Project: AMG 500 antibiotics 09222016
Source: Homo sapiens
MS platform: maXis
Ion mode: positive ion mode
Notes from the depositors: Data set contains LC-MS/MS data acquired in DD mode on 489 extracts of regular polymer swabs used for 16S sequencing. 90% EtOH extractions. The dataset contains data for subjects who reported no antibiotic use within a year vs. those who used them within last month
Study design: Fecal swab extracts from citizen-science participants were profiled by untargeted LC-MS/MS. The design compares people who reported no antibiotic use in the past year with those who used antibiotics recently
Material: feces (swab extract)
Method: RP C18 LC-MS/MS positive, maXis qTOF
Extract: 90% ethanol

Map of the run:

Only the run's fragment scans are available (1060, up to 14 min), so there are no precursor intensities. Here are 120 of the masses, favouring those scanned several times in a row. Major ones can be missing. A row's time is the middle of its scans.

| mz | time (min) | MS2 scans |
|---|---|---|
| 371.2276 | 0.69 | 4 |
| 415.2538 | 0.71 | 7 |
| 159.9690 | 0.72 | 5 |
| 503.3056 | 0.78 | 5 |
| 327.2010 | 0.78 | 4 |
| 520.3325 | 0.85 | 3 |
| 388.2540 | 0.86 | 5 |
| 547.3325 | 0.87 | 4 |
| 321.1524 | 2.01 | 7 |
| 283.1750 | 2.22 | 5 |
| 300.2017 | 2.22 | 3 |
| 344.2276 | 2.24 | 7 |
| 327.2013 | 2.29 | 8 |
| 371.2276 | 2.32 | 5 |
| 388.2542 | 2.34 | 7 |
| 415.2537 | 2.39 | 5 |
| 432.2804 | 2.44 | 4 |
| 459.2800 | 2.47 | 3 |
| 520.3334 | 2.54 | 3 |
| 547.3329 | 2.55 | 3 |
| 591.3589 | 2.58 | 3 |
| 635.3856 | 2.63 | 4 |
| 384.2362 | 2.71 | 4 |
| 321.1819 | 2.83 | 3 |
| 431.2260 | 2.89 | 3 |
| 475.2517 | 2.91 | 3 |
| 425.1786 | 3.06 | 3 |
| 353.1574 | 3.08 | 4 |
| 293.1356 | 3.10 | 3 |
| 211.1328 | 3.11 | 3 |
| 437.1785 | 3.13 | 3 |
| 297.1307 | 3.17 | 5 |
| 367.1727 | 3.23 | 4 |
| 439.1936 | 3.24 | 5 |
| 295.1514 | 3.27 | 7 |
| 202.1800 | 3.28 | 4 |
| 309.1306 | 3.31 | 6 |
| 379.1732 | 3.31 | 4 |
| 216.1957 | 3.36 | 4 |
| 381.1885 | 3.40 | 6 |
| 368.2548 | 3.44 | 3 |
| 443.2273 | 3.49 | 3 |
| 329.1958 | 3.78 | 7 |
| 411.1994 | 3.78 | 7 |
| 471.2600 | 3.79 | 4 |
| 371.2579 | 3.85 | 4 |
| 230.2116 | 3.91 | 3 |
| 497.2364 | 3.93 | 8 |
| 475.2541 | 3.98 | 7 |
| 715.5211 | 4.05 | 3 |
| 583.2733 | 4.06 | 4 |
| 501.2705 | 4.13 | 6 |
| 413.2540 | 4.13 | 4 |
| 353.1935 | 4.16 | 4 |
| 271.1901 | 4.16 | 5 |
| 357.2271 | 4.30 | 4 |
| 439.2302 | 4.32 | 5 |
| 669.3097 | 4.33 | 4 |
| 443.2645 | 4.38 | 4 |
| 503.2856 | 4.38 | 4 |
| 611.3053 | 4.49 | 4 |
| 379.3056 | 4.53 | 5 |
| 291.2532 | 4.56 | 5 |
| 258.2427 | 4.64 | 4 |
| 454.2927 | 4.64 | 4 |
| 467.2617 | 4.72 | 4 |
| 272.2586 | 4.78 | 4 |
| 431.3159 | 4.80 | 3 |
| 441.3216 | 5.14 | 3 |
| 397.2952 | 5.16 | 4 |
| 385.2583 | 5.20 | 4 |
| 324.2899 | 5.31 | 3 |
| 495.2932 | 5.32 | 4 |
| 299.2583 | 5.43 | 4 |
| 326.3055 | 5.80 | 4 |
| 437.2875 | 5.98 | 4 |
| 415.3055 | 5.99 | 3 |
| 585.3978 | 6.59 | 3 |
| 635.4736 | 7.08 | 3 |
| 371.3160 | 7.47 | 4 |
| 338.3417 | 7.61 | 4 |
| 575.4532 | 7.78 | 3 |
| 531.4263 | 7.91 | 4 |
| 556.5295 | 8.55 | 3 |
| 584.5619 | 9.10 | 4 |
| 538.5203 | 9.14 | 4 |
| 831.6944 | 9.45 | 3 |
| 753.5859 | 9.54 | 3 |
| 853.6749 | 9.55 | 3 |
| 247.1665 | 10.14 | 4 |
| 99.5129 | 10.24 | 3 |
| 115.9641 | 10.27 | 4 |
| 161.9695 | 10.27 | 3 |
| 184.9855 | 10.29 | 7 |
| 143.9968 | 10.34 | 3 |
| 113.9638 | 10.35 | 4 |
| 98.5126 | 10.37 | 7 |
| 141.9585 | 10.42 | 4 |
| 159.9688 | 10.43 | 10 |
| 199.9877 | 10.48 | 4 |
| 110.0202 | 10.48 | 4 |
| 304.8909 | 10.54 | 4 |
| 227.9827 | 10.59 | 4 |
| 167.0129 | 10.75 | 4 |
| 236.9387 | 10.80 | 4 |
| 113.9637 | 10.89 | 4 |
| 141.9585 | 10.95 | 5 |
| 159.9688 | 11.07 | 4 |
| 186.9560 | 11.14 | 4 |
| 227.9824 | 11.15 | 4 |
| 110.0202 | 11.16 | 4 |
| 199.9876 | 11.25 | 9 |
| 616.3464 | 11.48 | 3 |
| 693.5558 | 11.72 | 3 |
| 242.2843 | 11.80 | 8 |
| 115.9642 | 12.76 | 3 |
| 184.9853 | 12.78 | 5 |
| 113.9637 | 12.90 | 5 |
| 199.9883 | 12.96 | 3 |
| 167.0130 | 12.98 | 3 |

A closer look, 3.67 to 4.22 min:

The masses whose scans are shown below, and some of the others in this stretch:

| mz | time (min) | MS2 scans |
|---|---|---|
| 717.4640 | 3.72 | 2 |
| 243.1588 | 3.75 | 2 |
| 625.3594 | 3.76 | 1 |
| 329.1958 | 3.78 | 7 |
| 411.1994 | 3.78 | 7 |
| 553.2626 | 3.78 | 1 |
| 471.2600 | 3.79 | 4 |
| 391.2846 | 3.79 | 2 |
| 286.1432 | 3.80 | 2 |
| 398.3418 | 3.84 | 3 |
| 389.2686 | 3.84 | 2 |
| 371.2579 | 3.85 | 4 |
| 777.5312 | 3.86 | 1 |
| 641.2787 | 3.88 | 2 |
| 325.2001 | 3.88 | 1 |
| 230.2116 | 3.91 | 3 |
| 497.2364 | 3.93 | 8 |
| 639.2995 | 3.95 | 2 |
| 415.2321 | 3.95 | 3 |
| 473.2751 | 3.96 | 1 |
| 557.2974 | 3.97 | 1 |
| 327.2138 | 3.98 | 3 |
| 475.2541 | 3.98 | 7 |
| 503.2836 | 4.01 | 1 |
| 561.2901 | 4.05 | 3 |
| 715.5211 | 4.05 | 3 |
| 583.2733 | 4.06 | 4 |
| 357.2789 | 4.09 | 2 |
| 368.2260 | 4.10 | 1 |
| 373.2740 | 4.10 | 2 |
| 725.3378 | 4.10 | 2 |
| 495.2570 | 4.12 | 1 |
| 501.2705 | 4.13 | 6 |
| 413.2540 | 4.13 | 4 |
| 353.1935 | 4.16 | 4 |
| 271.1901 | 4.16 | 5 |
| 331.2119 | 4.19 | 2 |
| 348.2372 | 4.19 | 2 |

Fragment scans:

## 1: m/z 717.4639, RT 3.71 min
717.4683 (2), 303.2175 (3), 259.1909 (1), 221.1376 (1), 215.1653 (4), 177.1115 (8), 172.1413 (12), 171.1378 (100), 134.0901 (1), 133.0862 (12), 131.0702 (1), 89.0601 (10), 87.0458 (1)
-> [M+H]+ of C34H68O15, probably CCCCCCCC(=O)OCCOCCOCCOCCOCCOCCOCCOCCOCCOCCOCCOCCOCCO.
Peaks:
  717.4683 precursor
  177.1115 C8H17O4+ (piece *CCOCCOCCOCCO)
  171.1378 C10H19O2+ (piece *CCOC(=O)CCCCCCC)
  133.0862 C6H13O3+ (piece *CCOCCOCCO)
  89.0601 C4H9O2+ (piece *CCOCCO)
Ranked candidates for C34H68O15 [M+H]+:
  CCCCCCCC(=O)OCCOCCOCCOCCOCCOCCOCCOCCOCCOCCOCCOCCOCCO (0.75)
  something else (0.25)

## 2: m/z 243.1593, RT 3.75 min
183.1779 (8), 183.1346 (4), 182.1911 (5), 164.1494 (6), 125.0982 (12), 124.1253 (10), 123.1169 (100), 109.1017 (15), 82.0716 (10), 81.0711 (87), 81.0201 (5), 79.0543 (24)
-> Ion formula C13H23O4+; adduct and structure open. A better scan would help confirm this.
Peaks:
  123.1169 C9H15+
  109.1017 C8H13+
  79.0543 C6H7+

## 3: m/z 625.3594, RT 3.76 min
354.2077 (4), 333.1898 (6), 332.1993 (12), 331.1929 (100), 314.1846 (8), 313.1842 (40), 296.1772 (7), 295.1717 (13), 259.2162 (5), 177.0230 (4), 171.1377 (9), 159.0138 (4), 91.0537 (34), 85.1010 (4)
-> Tentative composition C34H57O6S2+.
Peaks:
  331.1929 C17H31O4S+
  313.1842 C17H29O3S+
  295.1717 C17H27O2S+
  171.1377 C10H19O2+
  91.0537 C7H7+
  85.1010 C6H13+

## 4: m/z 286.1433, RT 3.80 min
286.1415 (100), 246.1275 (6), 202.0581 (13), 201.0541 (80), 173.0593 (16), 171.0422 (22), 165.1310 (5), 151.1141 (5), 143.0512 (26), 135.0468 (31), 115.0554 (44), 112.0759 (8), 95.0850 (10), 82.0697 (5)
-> Ion formula C17H20NO3+; adduct and structure open. A better scan would help confirm this.

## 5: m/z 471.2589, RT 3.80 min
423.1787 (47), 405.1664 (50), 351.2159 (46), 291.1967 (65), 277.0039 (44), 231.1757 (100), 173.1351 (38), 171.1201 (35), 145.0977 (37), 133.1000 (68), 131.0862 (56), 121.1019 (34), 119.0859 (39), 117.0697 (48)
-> Tentative composition C24H39O9+.

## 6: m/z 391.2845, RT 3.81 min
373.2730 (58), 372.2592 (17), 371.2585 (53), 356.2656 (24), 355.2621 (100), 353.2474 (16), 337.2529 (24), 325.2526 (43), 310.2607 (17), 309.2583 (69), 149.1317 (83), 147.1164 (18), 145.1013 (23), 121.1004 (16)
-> Likely formula C24H38O4 ([M+H]+, ion C24H39O4+). Likely class: Steroids and steroid derivatives.
Peaks:
  373.2730 C24H37O3+ loss of H2O
  355.2621 C24H35O2+ loss of 2 H2O
  337.2529 C24H33O+ loss of 3 H2O
  325.2526 C23H33O+
  309.2583 C23H33+
  149.1317 C11H17+
  147.1164 C11H15+
  145.1013 C11H13+
  121.1004 C9H13+
Ranked candidates for C24H38O4 [M+H]+:
  12-Ketolithocholic acid, CC(CCC(=O)O)C1CCC2C3CCC4CC(O)CCC4(C)C3CC(=O)C12C (0.20)
  3beta-Hydroxy-11-oxo-5beta-cholan-24-oic Acid, CC(CCC(=O)O)C1CCC2C3CCC4CC(O)CCC4(C)C3C(=O)CC12C (0.06)
  3a,7k-chenodeoxy-cholic-acid, CC(CCC(=O)O)C1CCC2C3C(=O)CC4CC(O)CCC4(C)C3CCC12C (0.06)
  7beta-Hydroxy-12-oxo-5beta-cholan-24-oic Acid, CC(CCC(=O)O)C1CCC2C3C(O)CC4CCCCC4(C)C3CC(=O)C12C (0.03)
  something else (0.65)

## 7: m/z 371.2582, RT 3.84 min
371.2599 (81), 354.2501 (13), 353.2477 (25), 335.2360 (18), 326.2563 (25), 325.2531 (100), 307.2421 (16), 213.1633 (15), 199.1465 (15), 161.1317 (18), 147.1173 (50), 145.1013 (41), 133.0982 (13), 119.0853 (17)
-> Ion formula C24H35O3+; adduct and structure open. Likely class: Steroids and steroid derivatives.
Peaks:
  371.2599 precursor
  353.2477 C24H33O2+ loss of H2O
  335.2360 C24H31O+ loss of 2 H2O
  325.2531 C23H33O+ loss of CH2O2
  307.2421 C23H31+ loss of CH2O2 + H2O
  213.1633 C16H21+
  161.1317 C12H17+
  147.1173 C11H15+
  145.1013 C11H13+
  119.0853 C9H11+

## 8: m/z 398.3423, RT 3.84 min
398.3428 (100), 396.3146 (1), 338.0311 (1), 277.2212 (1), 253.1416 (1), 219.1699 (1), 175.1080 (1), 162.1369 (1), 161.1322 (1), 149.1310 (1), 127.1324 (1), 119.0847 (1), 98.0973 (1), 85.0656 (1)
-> [M+H]+ of C27H43NO; a weak lead is Solanidine, CC1CCC2C(C)C3C(CC4C5CC=C6CC(O)CCC6(C)C5CCC43C)N2C1 or something close to it.

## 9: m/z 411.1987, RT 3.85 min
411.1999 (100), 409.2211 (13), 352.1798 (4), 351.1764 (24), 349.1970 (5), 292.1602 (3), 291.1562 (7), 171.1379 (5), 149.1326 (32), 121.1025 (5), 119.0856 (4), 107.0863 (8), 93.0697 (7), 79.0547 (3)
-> Likely formula C19H32O8 ([M+Na]+, ion C19H32NaO8+). Likely class: Carboxylic acids and derivatives.
Peaks:
  411.1999 precursor
  351.1764 C17H28NaO6+ loss of C2H4O2
  349.1970 C18H30NaO5+ loss of CH2O3
  291.1562 C15H24NaO4+
  171.1379 C10H19O2+
  149.1326 C11H17+
  119.0856 C9H11+
  107.0863 C8H11+
  93.0697 C7H9+
  79.0547 C6H7+

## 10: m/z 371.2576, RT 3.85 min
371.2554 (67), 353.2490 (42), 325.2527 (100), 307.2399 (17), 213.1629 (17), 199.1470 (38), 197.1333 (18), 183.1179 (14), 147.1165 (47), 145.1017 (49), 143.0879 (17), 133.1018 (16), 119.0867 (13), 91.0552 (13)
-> Ion formula C24H35O3+; adduct and structure open. Likely class: Steroids and steroid derivatives.
Peaks:
  371.2554 precursor
  353.2490 C24H33O2+ loss of H2O
  325.2527 C23H33O+ loss of CH2O2
  307.2399 C23H31+ loss of CH2O2 + H2O
  213.1629 C16H21+
  199.1470 C15H19+
  197.1333 C15H17+
  183.1179 C14H15+
  147.1165 C11H15+
  145.1017 C11H13+
  133.1018 C10H13+
  91.0552 C7H7+

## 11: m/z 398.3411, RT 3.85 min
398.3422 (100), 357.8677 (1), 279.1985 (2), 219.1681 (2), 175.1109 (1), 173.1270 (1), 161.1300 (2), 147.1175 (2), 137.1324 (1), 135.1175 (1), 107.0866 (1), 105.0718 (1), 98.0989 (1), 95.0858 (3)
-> Tentative composition C27H44NO+.

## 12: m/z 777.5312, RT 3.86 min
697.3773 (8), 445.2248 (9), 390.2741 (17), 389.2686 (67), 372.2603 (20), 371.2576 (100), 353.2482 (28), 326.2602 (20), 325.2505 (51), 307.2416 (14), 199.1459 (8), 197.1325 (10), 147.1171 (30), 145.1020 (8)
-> Ion formula C48H73O8+; adduct and structure open. Likely class: Steroids and steroid derivatives.
Peaks:
  445.2248 C25H33O7+
  389.2686 C24H37O4+
  371.2576 C24H35O3+
  353.2482 C24H33O2+
  326.2602 C23H34O+•
  325.2505 C23H33O+
  307.2416 C23H31+
  197.1325 C15H17+
  147.1171 C11H15+
  145.1020 C11H13+

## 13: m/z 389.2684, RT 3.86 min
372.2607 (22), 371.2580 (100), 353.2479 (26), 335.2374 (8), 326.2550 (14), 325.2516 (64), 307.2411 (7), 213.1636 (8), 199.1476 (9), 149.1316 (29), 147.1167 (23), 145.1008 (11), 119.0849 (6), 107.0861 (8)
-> Ion formula C24H37O4+; adduct and structure open. Likely class: Steroids and steroid derivatives.
Peaks:
  371.2580 C24H35O3+ loss of H2O
  353.2479 C24H33O2+ loss of 2 H2O
  335.2374 C24H31O+ loss of 3 H2O
  325.2516 C23H33O+ loss of CH2O2 + H2O
  307.2411 C23H31+
  213.1636 C16H21+
  199.1476 C15H19+
  149.1316 C11H17+
  147.1167 C11H15+
  145.1008 C11H13+
  119.0849 C9H11+
  107.0861 C8H11+

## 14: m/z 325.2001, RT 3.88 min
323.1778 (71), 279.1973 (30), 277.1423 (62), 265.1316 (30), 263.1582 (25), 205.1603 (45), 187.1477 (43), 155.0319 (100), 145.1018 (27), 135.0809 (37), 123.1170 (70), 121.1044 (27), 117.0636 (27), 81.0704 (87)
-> Tentative composition C18H29O5+. Much of the strong signal is not assigned to this ion.

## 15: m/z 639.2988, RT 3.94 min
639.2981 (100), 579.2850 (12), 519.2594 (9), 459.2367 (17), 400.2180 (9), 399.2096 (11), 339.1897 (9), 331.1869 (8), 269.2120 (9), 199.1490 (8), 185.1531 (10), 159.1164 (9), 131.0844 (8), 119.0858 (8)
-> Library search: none. No confident formula. Mass differences fit C6H12O6 to 459.2367. Low-mass fragments fit 159.1164 C12H15+, 119.0858 C9H11+.

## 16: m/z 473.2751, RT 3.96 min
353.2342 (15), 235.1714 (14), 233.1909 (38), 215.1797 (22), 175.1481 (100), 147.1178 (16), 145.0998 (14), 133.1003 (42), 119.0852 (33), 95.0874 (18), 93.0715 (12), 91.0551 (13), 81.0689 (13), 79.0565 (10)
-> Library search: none. No confident formula. Low-mass fragments fit 119.0852 C9H11+, 91.0551 C7H7+.

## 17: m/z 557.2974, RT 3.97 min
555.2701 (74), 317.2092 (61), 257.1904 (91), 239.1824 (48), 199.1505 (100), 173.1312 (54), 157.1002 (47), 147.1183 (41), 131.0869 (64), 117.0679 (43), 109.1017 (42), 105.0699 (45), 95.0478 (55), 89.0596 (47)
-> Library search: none. No confident formula. Low-mass fragments fit 109.1017 C8H13+, 105.0699 C8H9+, 89.0596 C4H9O2+.

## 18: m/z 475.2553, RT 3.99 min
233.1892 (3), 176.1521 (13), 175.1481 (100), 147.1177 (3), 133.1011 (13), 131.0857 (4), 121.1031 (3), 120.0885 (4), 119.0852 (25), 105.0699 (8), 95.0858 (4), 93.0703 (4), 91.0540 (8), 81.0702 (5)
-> Level 4: C23H38O10 | [M+H]+.
Peaks:
  175.1481 C13H19+
  133.1011 C10H13+
  119.0852 C9H11+
  105.0699 C8H9+
  95.0858 C7H11+
  93.0703 C7H9+
  91.0540 C7H7+
  81.0702 C6H9+

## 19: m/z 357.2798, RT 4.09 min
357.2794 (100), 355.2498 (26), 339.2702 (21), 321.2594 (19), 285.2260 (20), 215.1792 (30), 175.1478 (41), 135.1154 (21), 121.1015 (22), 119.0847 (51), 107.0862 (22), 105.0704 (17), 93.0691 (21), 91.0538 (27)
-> Ion formula C24H37O2+; adduct and structure open.
Peaks:
  357.2794 precursor
  339.2702 C24H35O+ loss of H2O
  321.2594 C24H33+ loss of 2 H2O
  215.1792 C16H23+
  175.1478 C13H19+
  121.1015 C9H13+
  119.0847 C9H11+
  107.0862 C8H11+
  105.0704 C8H9+
  93.0691 C7H9+
  91.0538 C7H7+

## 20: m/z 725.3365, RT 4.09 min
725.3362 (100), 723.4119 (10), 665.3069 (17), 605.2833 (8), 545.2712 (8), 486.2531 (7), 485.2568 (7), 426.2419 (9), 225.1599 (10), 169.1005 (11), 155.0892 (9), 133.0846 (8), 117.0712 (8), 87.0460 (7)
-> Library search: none. No confident formula. Mass differences fit C6H12O6 to 545.2712. Low-mass fragments fit 169.1005 C13H13+.

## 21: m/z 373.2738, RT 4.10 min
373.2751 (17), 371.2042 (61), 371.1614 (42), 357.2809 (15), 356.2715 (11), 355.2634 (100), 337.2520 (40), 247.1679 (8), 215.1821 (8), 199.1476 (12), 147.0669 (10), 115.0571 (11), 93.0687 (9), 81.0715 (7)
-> Ion formula C24H37O3+; adduct and structure open. Likely class: Steroids and steroid derivatives.
Peaks:
  373.2751 precursor
  356.2715 C24H36O2+•
  355.2634 C24H35O2+ loss of H2O
  337.2520 C24H33O+ loss of 2 H2O
  247.1679 C16H23O2+
  199.1476 C15H19+

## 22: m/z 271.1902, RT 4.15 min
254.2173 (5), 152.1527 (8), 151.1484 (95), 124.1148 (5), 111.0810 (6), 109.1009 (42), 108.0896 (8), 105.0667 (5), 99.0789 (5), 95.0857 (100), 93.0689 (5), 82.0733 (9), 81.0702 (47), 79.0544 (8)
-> Likely formula C15H26O4 ([M+H]+, ion C15H27O4+).
Peaks:
  151.1484 C11H19+
  111.0810 C7H11O+
  109.1009 C8H13+
  95.0857 C7H11+
  93.0689 C7H9+
  81.0702 C6H9+
  79.0544 C6H7+
Ranked candidates for C15H26O4 [M+H]+:
  [(Z)-2-acetyloxyundec-5-enyl] acetate, CCCCCC=CCCC(COC(C)=O)OC(C)=O (0.08)
  CC(=O)OCCC1C(C)(C)CCCC1(C)OC(C)=O (0.04)
  CCCCCC=CCC(CCOC(C)=O)OC(C)=O (in silico) (0.03)
  something else (0.85)

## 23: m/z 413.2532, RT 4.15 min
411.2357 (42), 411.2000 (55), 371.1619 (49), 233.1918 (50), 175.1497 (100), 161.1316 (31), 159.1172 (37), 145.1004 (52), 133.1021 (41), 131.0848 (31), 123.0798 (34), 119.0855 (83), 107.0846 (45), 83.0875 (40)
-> Tentative composition C22H37O7+.

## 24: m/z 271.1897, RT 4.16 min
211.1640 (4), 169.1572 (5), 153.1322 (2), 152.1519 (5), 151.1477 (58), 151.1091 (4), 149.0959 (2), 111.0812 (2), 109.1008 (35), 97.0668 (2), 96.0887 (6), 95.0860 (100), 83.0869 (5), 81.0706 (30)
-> Likely formula C15H26O4 ([M+H]+, ion C15H27O4+).
Peaks:
  151.1477 C11H19+
  109.1008 C8H13+
  95.0860 C7H11+
  81.0706 C6H9+
Ranked candidates for C15H26O4 [M+H]+:
  [(Z)-2-acetyloxyundec-5-enyl] acetate, CCCCCC=CCCC(COC(C)=O)OC(C)=O (0.08)
  CC(=O)OCCC1C(C)(C)CCCC1(C)OC(C)=O (0.04)
  CCCCCC=CCC(CCOC(C)=O)OC(C)=O (in silico) (0.03)
  something else (0.85)

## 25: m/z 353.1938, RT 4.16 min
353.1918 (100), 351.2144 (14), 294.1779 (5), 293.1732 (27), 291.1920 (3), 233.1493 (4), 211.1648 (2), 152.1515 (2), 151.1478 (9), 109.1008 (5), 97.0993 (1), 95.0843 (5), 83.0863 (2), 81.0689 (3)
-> Likely formula C17H30O6 ([M+Na]+, ion C17H30NaO6+).
Peaks:
  353.1918 precursor
  293.1732 C15H26NaO4+ loss of C2H4O2
  291.1920 C16H28NaO3+ loss of CH2O3
  151.1478 C11H19+
  109.1008 C8H13+
  83.0863 C6H11+
  81.0689 C6H9+
Ranked candidates for C17H30O6 [M+Na]+:
  (3,7-diacetyloxy-2,8-dimethylnonan-5-yl) acetate, CC(=O)OC(CC(OC(C)=O)C(C)C)CC(OC(C)=O)C(C)C (0.11)
  2,2-bis(acetyloxymethyl)nonyl acetate, CCCCCCCC(COC(C)=O)(COC(C)=O)COC(C)=O (0.11)
  something else (0.78)

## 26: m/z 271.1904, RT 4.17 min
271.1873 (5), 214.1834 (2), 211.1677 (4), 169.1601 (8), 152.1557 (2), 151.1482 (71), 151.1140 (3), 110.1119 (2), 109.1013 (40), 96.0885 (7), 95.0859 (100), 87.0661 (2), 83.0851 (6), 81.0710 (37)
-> Likely formula C15H26O4 ([M+H]+, ion C15H27O4+).
Peaks:
  271.1873 precursor
  151.1482 C11H19+
  109.1013 C8H13+
  95.0859 C7H11+
  83.0851 C6H11+
Ranked candidates for C15H26O4 [M+H]+:
  [(Z)-2-acetyloxyundec-5-enyl] acetate, CCCCCC=CCCC(COC(C)=O)OC(C)=O (0.08)
  CC(=O)OCCC1C(C)(C)CCCC1(C)OC(C)=O (0.04)
  CCCCCC=CCC(CCOC(C)=O)OC(C)=O (in silico) (0.03)
  something else (0.85)

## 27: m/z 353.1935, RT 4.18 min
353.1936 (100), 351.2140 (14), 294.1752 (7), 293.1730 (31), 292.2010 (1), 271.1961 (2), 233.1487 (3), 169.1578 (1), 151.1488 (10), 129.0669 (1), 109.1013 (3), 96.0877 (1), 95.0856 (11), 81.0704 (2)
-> Likely formula C17H30O6 ([M+Na]+, ion C17H30NaO6+).
Peaks:
  353.1936 precursor
  293.1730 C15H26NaO4+ loss of C2H4O2
  169.1578 C11H21O+
  151.1488 C11H19+
  109.1013 C8H13+
  95.0856 C7H11+
  81.0704 C6H9+
Ranked candidates for C17H30O6 [M+Na]+:
  (3,7-diacetyloxy-2,8-dimethylnonan-5-yl) acetate, CC(=O)OC(CC(OC(C)=O)C(C)C)CC(OC(C)=O)C(C)C (0.11)
  2,2-bis(acetyloxymethyl)nonyl acetate, CCCCCCCC(COC(C)=O)(COC(C)=O)COC(C)=O (0.11)
  something else (0.78)

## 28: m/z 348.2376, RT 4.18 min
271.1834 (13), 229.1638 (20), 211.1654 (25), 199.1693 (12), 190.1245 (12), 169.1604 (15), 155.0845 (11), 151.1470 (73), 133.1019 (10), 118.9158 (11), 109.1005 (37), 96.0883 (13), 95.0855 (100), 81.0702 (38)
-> Comes out with scan 25, and together they fit one molecule, C17H30O6, as [M+Na]+ there and [M+NH4]+ here. That would make the ion C17H34NO6+.
Peaks:
  199.1693 C12H23O2+
  155.0845 C12H11+
  133.1019 C10H13+
  109.1005 C8H13+
  95.0855 C7H11+
  81.0702 C6H9+

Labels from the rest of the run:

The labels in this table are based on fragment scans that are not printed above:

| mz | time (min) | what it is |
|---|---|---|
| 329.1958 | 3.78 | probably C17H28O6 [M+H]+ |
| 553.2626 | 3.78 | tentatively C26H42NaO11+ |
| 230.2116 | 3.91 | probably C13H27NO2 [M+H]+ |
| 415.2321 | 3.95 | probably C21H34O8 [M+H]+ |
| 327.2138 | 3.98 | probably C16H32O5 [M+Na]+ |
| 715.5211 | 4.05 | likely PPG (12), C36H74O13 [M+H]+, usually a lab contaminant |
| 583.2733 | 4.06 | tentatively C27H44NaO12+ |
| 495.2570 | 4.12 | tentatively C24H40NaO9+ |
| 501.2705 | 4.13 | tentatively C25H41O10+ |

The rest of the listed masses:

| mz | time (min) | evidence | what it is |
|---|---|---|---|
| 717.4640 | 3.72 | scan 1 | likely CCCCCCCC(=O)OCCOCCOCCOCCOCCOCCOCCOCCOCCOCCOCCOCCOCCO, C34H68O15 [M+H]+, usually a lab contaminant |
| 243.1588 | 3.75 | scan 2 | probably C13H23O4+ |
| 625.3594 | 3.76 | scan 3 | tentatively C34H57O6S2+ |
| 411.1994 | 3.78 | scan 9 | probably C19H32O8 [M+Na]+ |
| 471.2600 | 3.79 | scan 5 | tentatively C24H39O9+ |
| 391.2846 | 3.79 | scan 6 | probably C24H38O4 [M+H]+ |
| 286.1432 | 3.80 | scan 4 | probably C17H20NO3+ |
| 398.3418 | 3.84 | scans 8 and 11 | tentatively Solanidine or an isomer, C27H43NO [M+H]+ |
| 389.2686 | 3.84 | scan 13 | C24H37O4+ |
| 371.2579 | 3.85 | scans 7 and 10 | C24H35O3+ |
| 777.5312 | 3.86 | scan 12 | C48H73O8+ |
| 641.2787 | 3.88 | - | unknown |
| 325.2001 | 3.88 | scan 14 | tentatively C18H29O5+ (the spectrum may be mixed) |
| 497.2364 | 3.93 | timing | probably [M+Na]+ of the molecule that gives 475.2541 (C23H38O10) |
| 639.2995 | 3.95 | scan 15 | unknown |
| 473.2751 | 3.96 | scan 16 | unknown |
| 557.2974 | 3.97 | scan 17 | unknown |
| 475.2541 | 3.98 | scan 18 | probably C23H38O10 [M+H]+ |
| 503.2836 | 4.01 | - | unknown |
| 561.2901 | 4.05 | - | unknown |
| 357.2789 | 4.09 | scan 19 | C24H37O2+ |
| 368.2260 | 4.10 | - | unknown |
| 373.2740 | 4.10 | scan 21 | C24H37O3+ |
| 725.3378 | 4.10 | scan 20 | unknown |
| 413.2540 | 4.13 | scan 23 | tentatively C22H37O7+ |
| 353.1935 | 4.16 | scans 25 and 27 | probably C17H30O6 [M+Na]+ |
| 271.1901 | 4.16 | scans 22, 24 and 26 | probably C15H26O4 [M+H]+ |
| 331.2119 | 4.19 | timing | probably [M+H]+ of the molecule that gives 353.1935 (C17H30O6) |
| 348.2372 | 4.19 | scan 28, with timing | probably [M+NH4]+ of the molecule that gives 353.1935 (C17H30O6) |

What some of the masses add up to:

- At 3.98 min, 2 masses probably come from one molecule, C23H38O10: 475.2541 [M+H]+ and 497.2364 [M+Na]+.
- At 4.16 min, 3 masses probably come from one molecule, C17H30O6: 353.1935 [M+Na]+, 331.2119 [M+H]+ and 348.2372 [M+NH4]+.